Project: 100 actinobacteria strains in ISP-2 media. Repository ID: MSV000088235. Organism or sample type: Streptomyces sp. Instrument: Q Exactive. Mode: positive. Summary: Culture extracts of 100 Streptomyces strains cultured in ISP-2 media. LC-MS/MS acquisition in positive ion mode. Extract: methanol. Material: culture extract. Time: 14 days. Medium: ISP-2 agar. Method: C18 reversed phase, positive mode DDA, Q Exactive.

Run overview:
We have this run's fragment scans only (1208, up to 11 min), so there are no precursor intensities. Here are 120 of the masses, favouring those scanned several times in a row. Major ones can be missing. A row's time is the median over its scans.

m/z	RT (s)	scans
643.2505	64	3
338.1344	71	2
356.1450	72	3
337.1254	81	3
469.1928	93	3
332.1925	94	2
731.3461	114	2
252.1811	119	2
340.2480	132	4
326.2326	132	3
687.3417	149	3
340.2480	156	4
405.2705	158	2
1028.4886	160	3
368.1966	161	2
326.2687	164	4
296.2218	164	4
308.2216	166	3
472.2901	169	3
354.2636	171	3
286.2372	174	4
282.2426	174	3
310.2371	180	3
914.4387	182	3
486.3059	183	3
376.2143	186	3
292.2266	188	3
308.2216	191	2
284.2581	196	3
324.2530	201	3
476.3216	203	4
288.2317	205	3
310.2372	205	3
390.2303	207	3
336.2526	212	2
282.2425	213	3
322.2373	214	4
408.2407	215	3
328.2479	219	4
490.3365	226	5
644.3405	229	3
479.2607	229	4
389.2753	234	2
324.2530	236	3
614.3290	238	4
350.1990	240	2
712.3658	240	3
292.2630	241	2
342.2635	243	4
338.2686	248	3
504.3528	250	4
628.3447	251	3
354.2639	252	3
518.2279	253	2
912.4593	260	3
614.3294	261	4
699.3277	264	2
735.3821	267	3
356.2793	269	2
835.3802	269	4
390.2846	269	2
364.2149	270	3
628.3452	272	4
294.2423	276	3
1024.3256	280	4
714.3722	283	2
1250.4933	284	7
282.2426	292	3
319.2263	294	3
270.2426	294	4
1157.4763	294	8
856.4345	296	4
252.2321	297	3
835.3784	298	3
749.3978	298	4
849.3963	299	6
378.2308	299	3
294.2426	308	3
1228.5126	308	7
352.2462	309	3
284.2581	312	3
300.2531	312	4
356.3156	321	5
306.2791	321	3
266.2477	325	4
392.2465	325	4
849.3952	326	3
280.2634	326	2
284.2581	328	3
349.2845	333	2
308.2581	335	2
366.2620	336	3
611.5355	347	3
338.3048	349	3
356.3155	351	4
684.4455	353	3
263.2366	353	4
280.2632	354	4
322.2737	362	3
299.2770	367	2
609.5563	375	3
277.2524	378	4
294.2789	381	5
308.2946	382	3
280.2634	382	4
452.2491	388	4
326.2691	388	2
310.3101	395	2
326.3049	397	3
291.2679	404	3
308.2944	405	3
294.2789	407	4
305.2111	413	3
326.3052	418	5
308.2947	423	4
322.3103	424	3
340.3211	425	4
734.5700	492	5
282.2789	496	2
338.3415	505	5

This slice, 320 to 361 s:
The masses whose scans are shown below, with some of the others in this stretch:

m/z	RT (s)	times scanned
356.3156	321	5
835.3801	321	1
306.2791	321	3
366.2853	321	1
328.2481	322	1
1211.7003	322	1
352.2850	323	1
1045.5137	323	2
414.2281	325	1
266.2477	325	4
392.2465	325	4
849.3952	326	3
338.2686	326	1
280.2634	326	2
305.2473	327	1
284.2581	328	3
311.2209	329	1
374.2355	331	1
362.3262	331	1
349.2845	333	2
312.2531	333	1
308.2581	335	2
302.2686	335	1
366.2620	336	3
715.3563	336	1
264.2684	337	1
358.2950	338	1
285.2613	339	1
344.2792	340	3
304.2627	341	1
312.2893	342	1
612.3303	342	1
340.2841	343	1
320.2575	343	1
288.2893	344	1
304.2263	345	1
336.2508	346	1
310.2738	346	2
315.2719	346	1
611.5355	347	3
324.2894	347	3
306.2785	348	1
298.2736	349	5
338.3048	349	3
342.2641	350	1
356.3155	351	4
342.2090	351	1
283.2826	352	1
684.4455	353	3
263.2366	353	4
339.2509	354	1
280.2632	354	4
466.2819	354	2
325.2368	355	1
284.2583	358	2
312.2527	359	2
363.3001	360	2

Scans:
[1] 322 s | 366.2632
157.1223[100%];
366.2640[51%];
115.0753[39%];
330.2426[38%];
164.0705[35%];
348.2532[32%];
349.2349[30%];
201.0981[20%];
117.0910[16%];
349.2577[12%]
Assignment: The ion is best explained as C21H36NO4+.
Peak formulas, by exact mass:
  366.2640: C21H36NO4+ (precursor)
  348.2532: C21H34NO3+ loss of H2O
  330.2426: C21H32NO2+ loss of 2 H2O
  164.0705: C9H10NO2+
  157.1223: C9H17O2+
  117.0910: C6H13O2+
  115.0753: C6H11O2+

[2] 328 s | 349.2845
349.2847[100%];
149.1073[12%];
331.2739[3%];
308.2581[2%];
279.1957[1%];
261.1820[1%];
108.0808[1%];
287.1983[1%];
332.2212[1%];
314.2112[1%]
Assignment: The ion is C21H37N2O2+. Estimated probability 0.95.
Peak formulas, by exact mass:
  349.2847: C21H37N2O2+ (precursor)
  331.2739: C21H35N2O+ loss of H2O
  308.2581: C19H34NO2+ loss of C2H3N
  149.1073: C9H13N2+
  108.0808: C7H10N+

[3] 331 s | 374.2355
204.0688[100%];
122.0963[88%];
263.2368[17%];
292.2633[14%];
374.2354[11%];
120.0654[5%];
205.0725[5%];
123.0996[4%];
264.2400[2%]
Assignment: Candidate ion formulas, none certain: C19H36NO4S+, score 0.88. If right, neutral C19H35NO4S, [M+H]+. If C19H36NO4S+: assigned ions: 292.2633 C19H34NO+, 263.2368 C18H31O+, 204.0688 C8H14NO3S+, 122.0963 C8H12N+, 120.0654 C4H10NO3+.

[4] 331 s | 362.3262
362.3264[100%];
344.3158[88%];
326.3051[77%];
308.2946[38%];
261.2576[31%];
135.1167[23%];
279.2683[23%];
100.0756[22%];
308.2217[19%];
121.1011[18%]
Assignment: Likely formula C20H43NO4 ([M+H]+, ion C20H44NO4+). Estimated probability 0.98.
Peak formulas, by exact mass:
  362.3264: C20H44NO4+ (precursor)
  344.3158: C20H42NO3+ loss of H2O
  326.3051: C20H40NO2+ loss of 2 H2O
  308.2946: C20H38NO+ loss of 3 H2O
  279.2683: C19H35O+
  261.2576: C19H33+
  135.1167: C10H15+
  121.1011: C9H13+
  100.0756: C5H10NO+

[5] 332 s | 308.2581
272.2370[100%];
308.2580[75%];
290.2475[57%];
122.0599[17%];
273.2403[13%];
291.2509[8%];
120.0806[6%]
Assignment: The ion is C19H34NO2+. Estimated probability 1.00.
Peak formulas, by exact mass:
  308.2580: C19H34NO2+ (precursor)
  290.2475: C19H32NO+ loss of H2O
  272.2370: C19H30N+ loss of 2 H2O
  122.0599: C7H8NO+
  120.0806: C8H10N+

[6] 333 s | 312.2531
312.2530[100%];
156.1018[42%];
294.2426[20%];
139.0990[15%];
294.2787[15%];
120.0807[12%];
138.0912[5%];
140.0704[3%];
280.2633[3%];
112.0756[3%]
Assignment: The ion is C18H34NO3+. Estimated probability 0.97.
Peak formulas, by exact mass:
  312.2530: C18H34NO3+ (precursor)
  294.2426: C18H32NO2+ loss of H2O
  156.1018: C8H14NO2+
  140.0704: C7H10NO2+
  138.0912: C8H12NO+
  120.0807: C8H10N+
  112.0756: C6H10NO+

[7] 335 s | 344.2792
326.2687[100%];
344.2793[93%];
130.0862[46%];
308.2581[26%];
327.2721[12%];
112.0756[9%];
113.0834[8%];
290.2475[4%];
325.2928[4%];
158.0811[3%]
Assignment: The ion is C19H38NO4+. Estimated probability 1.00.
Peak formulas, by exact mass:
  344.2793: C19H38NO4+ (precursor)
  326.2687: C19H36NO3+ loss of H2O
  308.2581: C19H34NO2+ loss of 2 H2O
  130.0862: C6H12NO2+
  112.0756: C6H10NO+

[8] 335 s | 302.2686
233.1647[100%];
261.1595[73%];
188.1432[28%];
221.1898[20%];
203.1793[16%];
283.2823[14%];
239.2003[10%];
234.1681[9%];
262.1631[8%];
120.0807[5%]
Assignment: Best ion formula, uncertain: C17H36NO3+. This ion alone may not settle the call. Some main peaks are unassigned, so the spectrum may be mixed.

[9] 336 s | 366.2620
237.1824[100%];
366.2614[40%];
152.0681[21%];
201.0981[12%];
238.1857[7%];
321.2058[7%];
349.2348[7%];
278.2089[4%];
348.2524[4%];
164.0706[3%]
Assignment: Likely formula C19H37NO4 ([M+Na]+, ion C19H37NNaO4+). This ion alone may not settle the call. Estimated probability 0.90.
Peak formulas, by exact mass:
  366.2614: C19H37NNaO4+ (precursor)
  349.2348: C19H34NaO4+ loss of NH3
  348.2524: C19H35NNaO3+ loss of H2O
  278.2089: C15H29NNaO2+ loss of C4H8O2
  237.1824: C13H26NaO2+
  152.0681: C6H11NNaO2+

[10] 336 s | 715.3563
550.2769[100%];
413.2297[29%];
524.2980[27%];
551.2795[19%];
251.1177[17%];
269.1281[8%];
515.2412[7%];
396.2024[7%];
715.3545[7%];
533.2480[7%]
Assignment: Likely formula C37H46N8O7 ([M+H]+, ion C37H47N8O7+). Estimated probability 0.82.
Peak formulas, by exact mass:
  715.3545: C37H47N8O7+ (precursor)
  550.2769: C28H36N7O5+
  269.1281: C16H17N2O2+
  251.1177: C16H15N2O+

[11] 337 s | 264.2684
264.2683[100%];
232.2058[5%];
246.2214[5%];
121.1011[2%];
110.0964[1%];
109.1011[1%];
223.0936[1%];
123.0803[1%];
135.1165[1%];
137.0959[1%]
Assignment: Best ion formula, uncertain: C18H34N+. May be an in-source fragment.

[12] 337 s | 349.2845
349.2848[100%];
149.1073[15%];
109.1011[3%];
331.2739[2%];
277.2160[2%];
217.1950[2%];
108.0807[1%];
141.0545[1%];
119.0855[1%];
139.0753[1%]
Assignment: Best ion formula, uncertain: C21H37N2O2+. Estimated probability 0.89.
Peak formulas, by exact mass:
  349.2848: C21H37N2O2+ (precursor)
  331.2739: C21H35N2O+ loss of H2O
  277.2160: C18H29O2+ loss of C3H8N2
  217.1950: C16H25+
  149.1073: C9H13N2+
  139.0753: C8H11O2+
  119.0855: C9H11+
  109.1011: C8H13+
  108.0807: C7H10N+

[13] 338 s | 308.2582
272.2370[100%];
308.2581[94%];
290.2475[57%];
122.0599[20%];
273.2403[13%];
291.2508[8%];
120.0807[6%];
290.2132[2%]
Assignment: The ion is C19H34NO2+. Estimated probability 1.00.
Peak formulas, by exact mass:
  308.2581: C19H34NO2+ (precursor)
  290.2475: C19H32NO+ loss of H2O
  272.2370: C19H30N+ loss of 2 H2O
  122.0599: C7H8NO+
  120.0807: C8H10N+

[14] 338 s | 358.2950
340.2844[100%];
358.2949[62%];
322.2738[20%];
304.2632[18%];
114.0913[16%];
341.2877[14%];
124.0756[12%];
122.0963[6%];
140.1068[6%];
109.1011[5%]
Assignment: The ion is C20H40NO4+. Estimated probability 1.00.
Peak formulas, by exact mass:
  358.2949: C20H40NO4+ (precursor)
  340.2844: C20H38NO3+ loss of H2O
  322.2738: C20H36NO2+ loss of 2 H2O
  304.2632: C20H34NO+ loss of 3 H2O
  140.1068: C8H14NO+
  124.0756: C7H10NO+
  122.0963: C8H12N+
  114.0913: C6H12NO+
  109.1011: C8H13+

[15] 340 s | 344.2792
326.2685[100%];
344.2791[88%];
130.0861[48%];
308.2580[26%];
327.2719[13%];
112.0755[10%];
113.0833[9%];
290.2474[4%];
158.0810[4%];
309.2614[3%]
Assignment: The ion is C19H38NO4+. Estimated probability 1.00.
Peak formulas, by exact mass:
  344.2791: C19H38NO4+ (precursor)
  326.2685: C19H36NO3+ loss of H2O
  308.2580: C19H34NO2+ loss of 2 H2O
  130.0861: C6H12NO2+
  112.0755: C6H10NO+

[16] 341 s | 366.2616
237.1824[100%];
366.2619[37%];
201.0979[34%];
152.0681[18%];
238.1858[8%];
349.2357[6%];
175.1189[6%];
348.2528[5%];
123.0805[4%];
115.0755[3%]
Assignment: Likely formula C19H37NO4 ([M+Na]+, ion C19H37NNaO4+). This ion alone may not settle the call. Estimated probability 0.90.
Peak formulas, by exact mass:
  366.2619: C19H37NNaO4+ (precursor)
  349.2357: C19H34NaO4+ loss of NH3
  348.2528: C19H35NNaO3+ loss of H2O
  237.1824: C13H26NaO2+
  152.0681: C6H11NNaO2+

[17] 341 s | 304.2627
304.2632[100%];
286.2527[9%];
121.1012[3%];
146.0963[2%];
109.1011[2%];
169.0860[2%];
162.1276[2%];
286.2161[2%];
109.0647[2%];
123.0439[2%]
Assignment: The ion is C20H34NO+. Estimated probability 0.95.
Peak formulas, by exact mass:
  304.2632: C20H34NO+ (precursor)
  286.2527: C20H32N+ loss of H2O
  162.1276: C11H16N+
  146.0963: C10H12N+
  121.1012: C9H13+
  109.1011: C8H13+
  109.0647: C7H9O+

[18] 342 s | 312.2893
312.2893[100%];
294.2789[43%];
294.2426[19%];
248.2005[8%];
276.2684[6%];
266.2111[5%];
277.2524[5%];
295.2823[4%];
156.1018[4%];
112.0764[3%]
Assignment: The ion is C19H38NO2+. Estimated probability 0.93.
Peak formulas, by exact mass:
  312.2893: C19H38NO2+ (precursor)
  294.2789: C19H36NO+ loss of H2O
  277.2524: C19H33O+ loss of H2O + NH3
  276.2684: C19H34N+ loss of 2 H2O
  156.1018: C8H14NO2+
  112.0764: C6H10NO+

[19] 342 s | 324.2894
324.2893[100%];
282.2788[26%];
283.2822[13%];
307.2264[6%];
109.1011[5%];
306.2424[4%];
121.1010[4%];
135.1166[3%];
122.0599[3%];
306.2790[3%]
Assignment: The ion is C20H38NO2+. Estimated probability 0.99.
Peak formulas, by exact mass:
  324.2893: C20H38NO2+ (precursor)
  306.2790: C20H36NO+ loss of H2O
  282.2788: C18H36NO+ loss of C2H2O
  135.1166: C10H15+
  122.0599: C7H8NO+
  121.1010: C9H13+
  109.1011: C8H13+

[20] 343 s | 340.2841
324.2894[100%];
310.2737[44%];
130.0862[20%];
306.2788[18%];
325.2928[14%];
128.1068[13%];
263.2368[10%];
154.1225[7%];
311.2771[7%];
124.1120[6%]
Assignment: Likely formula C20H37NO3 ([M+H]+, ion C20H38NO3+).

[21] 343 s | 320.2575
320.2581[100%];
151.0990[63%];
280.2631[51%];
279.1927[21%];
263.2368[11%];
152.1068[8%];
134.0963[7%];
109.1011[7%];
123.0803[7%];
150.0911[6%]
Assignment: Likely formula C20H33NO2 ([M+H]+, ion C20H34NO2+). Estimated probability 0.71.
Peak formulas, by exact mass:
  320.2581: C20H34NO2+ (precursor)
  263.2368: C18H31O+ loss of C2H3NO
  152.1068: C9H14NO+
  151.0990: C9H13NO+•
  150.0911: C9H12NO+
  134.0963: C9H12N+
  123.0803: C8H11O+
  109.1011: C8H13+

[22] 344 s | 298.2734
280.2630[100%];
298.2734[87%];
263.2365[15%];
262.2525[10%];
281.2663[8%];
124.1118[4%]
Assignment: The ion is C18H36NO2+. Estimated probability 1.00.
Peak formulas, by exact mass:
  298.2734: C18H36NO2+ (precursor)
  280.2630: C18H34NO+ loss of H2O
  263.2365: C18H31O+ loss of H2O + NH3
  262.2525: C18H32N+ loss of 2 H2O
  124.1118: C8H14N+

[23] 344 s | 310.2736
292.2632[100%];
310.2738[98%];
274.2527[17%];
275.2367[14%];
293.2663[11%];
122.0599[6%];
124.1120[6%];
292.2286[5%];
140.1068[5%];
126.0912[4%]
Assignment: The ion is C19H36NO2+. Estimated probability 1.00.
Peak formulas, by exact mass:
  310.2738: C19H36NO2+ (precursor)
  292.2632: C19H34NO+ loss of H2O
  275.2367: C19H31O+ loss of H2O + NH3
  274.2527: C19H32N+ loss of 2 H2O
  140.1068: C8H14NO+
  126.0912: C7H12NO+
  124.1120: C8H14N+
  122.0599: C7H8NO+

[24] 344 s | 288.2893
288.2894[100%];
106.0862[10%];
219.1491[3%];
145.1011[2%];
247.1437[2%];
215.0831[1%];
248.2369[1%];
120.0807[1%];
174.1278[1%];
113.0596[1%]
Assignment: The ion is C17H38NO2+. Estimated probability 0.91.
Peak formulas, by exact mass:
  288.2894: C17H38NO2+ (precursor)
  106.0862: C4H12NO2+

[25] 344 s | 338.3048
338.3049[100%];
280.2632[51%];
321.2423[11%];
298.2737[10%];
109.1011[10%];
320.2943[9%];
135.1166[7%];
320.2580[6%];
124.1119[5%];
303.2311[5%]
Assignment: The ion is C21H40NO2+. Estimated probability 0.99.
Peak formulas, by exact mass:
  338.3049: C21H40NO2+ (precursor)
  320.2943: C21H38NO+ loss of H2O
  298.2737: C18H36NO2+ loss of C3H4
  280.2632: C18H34NO+ loss of C3H6O
  135.1166: C10H15+
  124.1119: C8H14N+
  109.1011: C8H13+

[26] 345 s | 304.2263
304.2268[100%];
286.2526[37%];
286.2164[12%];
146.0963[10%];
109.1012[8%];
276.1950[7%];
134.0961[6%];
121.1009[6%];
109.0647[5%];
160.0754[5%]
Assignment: Best ion formula, uncertain: C19H30NO2+. Estimated probability 0.87.
Chance of each structure for C19H29NO2 [M+H]+:
  CC12CCC(O)CC1=CCC1C2CCC2(C)C(=NO)CCC12, p=13%
  CN1C(=O)CCC2(C)C1=CCC1C2CCC2(C)C(O)CCC12, p=5%
  CC12CCC3C(CCC4C5OC5CCC34C)C1CCC2=NO, p=3%
  other, p=79%
Peak formulas, by exact mass:
  304.2268: C19H30NO2+ (precursor)
  286.2164: C19H28NO+ loss of H2O
  276.1950: C17H26NO2+ loss of C2H4
  160.0754: C10H10NO+
  146.0963: C10H12N+
  134.0961: C9H12N+
  121.1009: C9H13+
  109.1012: C8H13+
  109.0647: C7H9O+

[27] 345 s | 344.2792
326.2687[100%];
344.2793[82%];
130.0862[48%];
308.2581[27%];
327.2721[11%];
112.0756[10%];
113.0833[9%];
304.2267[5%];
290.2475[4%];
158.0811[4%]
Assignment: The ion is C19H38NO4+. Estimated probability 1.00.
Peak formulas, by exact mass:
  344.2793: C19H38NO4+ (precursor)
  326.2687: C19H36NO3+ loss of H2O
  308.2581: C19H34NO2+ loss of 2 H2O
  290.2475: C19H32NO+ loss of 3 H2O
  130.0862: C6H12NO2+
  112.0756: C6H10NO+

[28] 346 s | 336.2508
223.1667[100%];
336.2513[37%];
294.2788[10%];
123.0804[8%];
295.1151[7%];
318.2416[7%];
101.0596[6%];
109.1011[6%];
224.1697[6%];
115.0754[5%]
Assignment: Best ion formula, uncertain: C18H35NNaO3+. Estimated probability 0.72.
Peak formulas, by exact mass:
  336.2513: C18H35NNaO3+ (precursor)
  318.2416: C18H33NNaO2+ loss of H2O
  223.1667: C12H24NaO2+
  123.0804: C8H11O+
  115.0754: C6H11O2+
  109.1011: C8H13+
  101.0596: C5H9O2+

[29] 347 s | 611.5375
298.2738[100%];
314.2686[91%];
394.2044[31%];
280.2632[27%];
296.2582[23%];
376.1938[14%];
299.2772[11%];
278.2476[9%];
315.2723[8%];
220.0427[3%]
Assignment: Best ion formula, uncertain: C36H71N2O5+. Estimated probability 0.56.
Peak formulas, by exact mass:
  314.2686: C18H36NO3+
  298.2738: C18H36NO2+
  296.2582: C18H34NO2+
  280.2632: C18H34NO+
  278.2476: C18H32NO+

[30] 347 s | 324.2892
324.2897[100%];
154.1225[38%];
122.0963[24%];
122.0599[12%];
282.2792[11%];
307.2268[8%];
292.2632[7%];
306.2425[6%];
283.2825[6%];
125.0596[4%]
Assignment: The ion is C20H38NO2+. Estimated probability 1.00.
Peak formulas, by exact mass:
  324.2897: C20H38NO2+ (precursor)
  292.2632: C19H34NO+ loss of CH4O
  282.2792: C18H36NO+ loss of C2H2O
  154.1225: C9H16NO+
  125.0596: C7H9O2+
  122.0963: C8H12N+
  122.0599: C7H8NO+

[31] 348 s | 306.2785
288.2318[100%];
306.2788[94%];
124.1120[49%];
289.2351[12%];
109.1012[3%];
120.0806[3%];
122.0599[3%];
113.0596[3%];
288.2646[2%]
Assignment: The ion is C20H36NO+. This ion alone may not settle the call.

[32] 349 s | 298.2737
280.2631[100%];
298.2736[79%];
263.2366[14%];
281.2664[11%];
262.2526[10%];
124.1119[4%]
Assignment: The ion is C18H36NO2+. Estimated probability 1.00.
Peak formulas, by exact mass:
  298.2736: C18H36NO2+ (precursor)
  280.2631: C18H34NO+ loss of H2O
  263.2366: C18H31O+ loss of H2O + NH3
  262.2526: C18H32N+ loss of 2 H2O
  124.1119: C8H14N+

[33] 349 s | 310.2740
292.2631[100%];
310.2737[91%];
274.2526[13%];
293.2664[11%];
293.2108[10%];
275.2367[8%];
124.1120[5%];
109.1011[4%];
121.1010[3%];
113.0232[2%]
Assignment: The ion is C19H36NO2+. Estimated probability 1.00.
Peak formulas, by exact mass:
  310.2737: C19H36NO2+ (precursor)
  292.2631: C19H34NO+ loss of H2O
  275.2367: C19H31O+ loss of H2O + NH3
  274.2526: C19H32N+ loss of 2 H2O
  124.1120: C8H14N+

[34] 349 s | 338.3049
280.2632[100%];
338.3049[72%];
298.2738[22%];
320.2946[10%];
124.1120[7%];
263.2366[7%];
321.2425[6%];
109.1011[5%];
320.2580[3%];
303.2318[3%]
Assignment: The ion is C21H40NO2+. Estimated probability 0.99.
Peak formulas, by exact mass:
  338.3049: C21H40NO2+ (precursor)
  320.2946: C21H38NO+ loss of H2O
  298.2738: C18H36NO2+ loss of C3H4
  280.2632: C18H34NO+ loss of C3H6O
  263.2366: C18H31O+ loss of C3H9NO
  124.1120: C8H14N+
  109.1011: C8H13+

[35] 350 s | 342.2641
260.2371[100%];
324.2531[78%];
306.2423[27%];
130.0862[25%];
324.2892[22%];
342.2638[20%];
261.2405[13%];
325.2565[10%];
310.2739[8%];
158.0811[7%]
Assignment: The ion is C19H36NO4+. Estimated probability 0.97.
Peak formulas, by exact mass:
  342.2638: C19H36NO4+ (precursor)
  324.2531: C19H34NO3+ loss of H2O
  306.2423: C19H32NO2+ loss of 2 H2O
  260.2371: C18H30N+
  158.0811: C7H12NO3+
  130.0862: C6H12NO2+

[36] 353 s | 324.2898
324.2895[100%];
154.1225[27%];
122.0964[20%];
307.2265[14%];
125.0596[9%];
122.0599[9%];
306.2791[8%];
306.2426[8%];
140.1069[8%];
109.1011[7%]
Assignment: Likely formula C20H37NO2 ([M+H]+, ion C20H38NO2+). Estimated probability 0.78.
Peak formulas, by exact mass:
  324.2895: C20H38NO2+ (precursor)
  306.2791: C20H36NO+ loss of H2O
  154.1225: C9H16NO+
  140.1069: C8H14NO+
  125.0596: C7H9O2+
  122.0964: C8H12N+
  122.0599: C7H8NO+
  109.1011: C8H13+

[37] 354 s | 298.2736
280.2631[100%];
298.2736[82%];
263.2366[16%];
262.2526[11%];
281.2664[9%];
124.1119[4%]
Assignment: The ion is C18H36NO2+. Estimated probability 1.00.
Peak formulas, by exact mass:
  298.2736: C18H36NO2+ (precursor)
  280.2631: C18H34NO+ loss of H2O
  263.2366: C18H31O+ loss of H2O + NH3
  262.2526: C18H32N+ loss of 2 H2O
  124.1119: C8H14N+

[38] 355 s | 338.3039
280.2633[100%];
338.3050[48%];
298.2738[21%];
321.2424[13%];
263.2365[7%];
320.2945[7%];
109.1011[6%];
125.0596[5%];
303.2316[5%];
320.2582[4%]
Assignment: The ion is C21H40NO2+. Estimated probability 0.99.
Peak formulas, by exact mass:
  338.3050: C21H40NO2+ (precursor)
  320.2945: C21H38NO+ loss of H2O
  298.2738: C18H36NO2+ loss of C3H4
  280.2633: C18H34NO+ loss of C3H6O
  263.2365: C18H31O+ loss of C3H9NO
  125.0596: C7H9O2+
  109.1011: C8H13+

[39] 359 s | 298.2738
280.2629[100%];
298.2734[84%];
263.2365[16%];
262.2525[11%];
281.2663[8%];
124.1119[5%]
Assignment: Tentatively the lipid SPB 18:2;O2 (C18H35NO2, [M+H]+). Estimated probability 0.62.
Peak formulas, by exact mass:
  298.2734: C18H36NO2+ (precursor)
  280.2629: C18H34NO+ loss of H2O
  263.2365: C18H31O+ loss of H2O + NH3
  262.2525: C18H32N+ loss of 2 H2O
  124.1119: C8H14N+

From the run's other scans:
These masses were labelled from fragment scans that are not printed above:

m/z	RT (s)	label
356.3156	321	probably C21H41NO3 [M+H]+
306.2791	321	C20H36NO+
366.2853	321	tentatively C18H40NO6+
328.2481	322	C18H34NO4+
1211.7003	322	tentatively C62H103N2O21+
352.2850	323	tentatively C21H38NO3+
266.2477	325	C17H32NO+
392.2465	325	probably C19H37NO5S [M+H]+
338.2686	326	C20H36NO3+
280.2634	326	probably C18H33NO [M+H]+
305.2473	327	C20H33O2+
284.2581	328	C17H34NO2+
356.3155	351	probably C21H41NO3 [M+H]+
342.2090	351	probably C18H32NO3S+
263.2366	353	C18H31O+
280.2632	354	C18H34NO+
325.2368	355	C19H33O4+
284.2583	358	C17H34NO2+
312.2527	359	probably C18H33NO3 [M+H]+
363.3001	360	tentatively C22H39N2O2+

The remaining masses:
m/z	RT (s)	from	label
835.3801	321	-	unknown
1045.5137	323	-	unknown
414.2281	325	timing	probably [M+Na]+ of the molecule that gives 392.2465 (C19H37NO5S)
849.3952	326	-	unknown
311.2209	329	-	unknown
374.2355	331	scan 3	unknown
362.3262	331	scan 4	probably C20H43NO4 [M+H]+
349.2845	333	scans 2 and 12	C21H37N2O2+
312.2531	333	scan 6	C18H34NO3+
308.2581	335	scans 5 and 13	C19H34NO2+
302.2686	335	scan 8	tentatively C17H36NO3+ (the spectrum may be mixed)
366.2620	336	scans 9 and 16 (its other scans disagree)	probably C19H37NO4 [M+Na]+
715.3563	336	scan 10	probably C37H46N8O7 [M+H]+
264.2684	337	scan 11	tentatively C18H34N+
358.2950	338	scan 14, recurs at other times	C20H40NO4+ (perhaps background, or a peak's tail)
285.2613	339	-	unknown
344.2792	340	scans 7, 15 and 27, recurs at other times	C19H38NO4+ (perhaps background, or a peak's tail)
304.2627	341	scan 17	C20H34NO+
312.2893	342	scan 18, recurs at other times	C19H38NO2+ (perhaps background, or a peak's tail)
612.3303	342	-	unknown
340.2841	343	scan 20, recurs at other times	probably C20H37NO3 [M+H]+ (perhaps background, or a peak's tail)
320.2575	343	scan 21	probably C20H33NO2 [M+H]+
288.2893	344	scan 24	C17H38NO2+
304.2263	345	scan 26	tentatively C19H30NO2+
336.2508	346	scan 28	tentatively C18H35NNaO3+
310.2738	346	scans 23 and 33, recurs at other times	C19H36NO2+ (perhaps background, or a peak's tail)
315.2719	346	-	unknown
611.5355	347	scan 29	tentatively C36H71N2O5+
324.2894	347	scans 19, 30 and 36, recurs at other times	probably C20H37NO2 [M+H]+ (perhaps background, or a peak's tail)
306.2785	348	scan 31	probably C20H36NO+
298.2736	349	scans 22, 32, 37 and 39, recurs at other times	tentatively SPB 18:2;O2, C18H35NO2 [M+H]+ (perhaps background, or a peak's tail)
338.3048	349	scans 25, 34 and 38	C21H40NO2+
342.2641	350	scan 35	C19H36NO4+
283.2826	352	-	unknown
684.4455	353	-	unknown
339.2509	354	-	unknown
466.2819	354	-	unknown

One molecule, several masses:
- At 325 s, 2 masses probably come from one molecule, C19H37NO5S: 392.2465 [M+H]+ and 414.2281 [M+Na]+.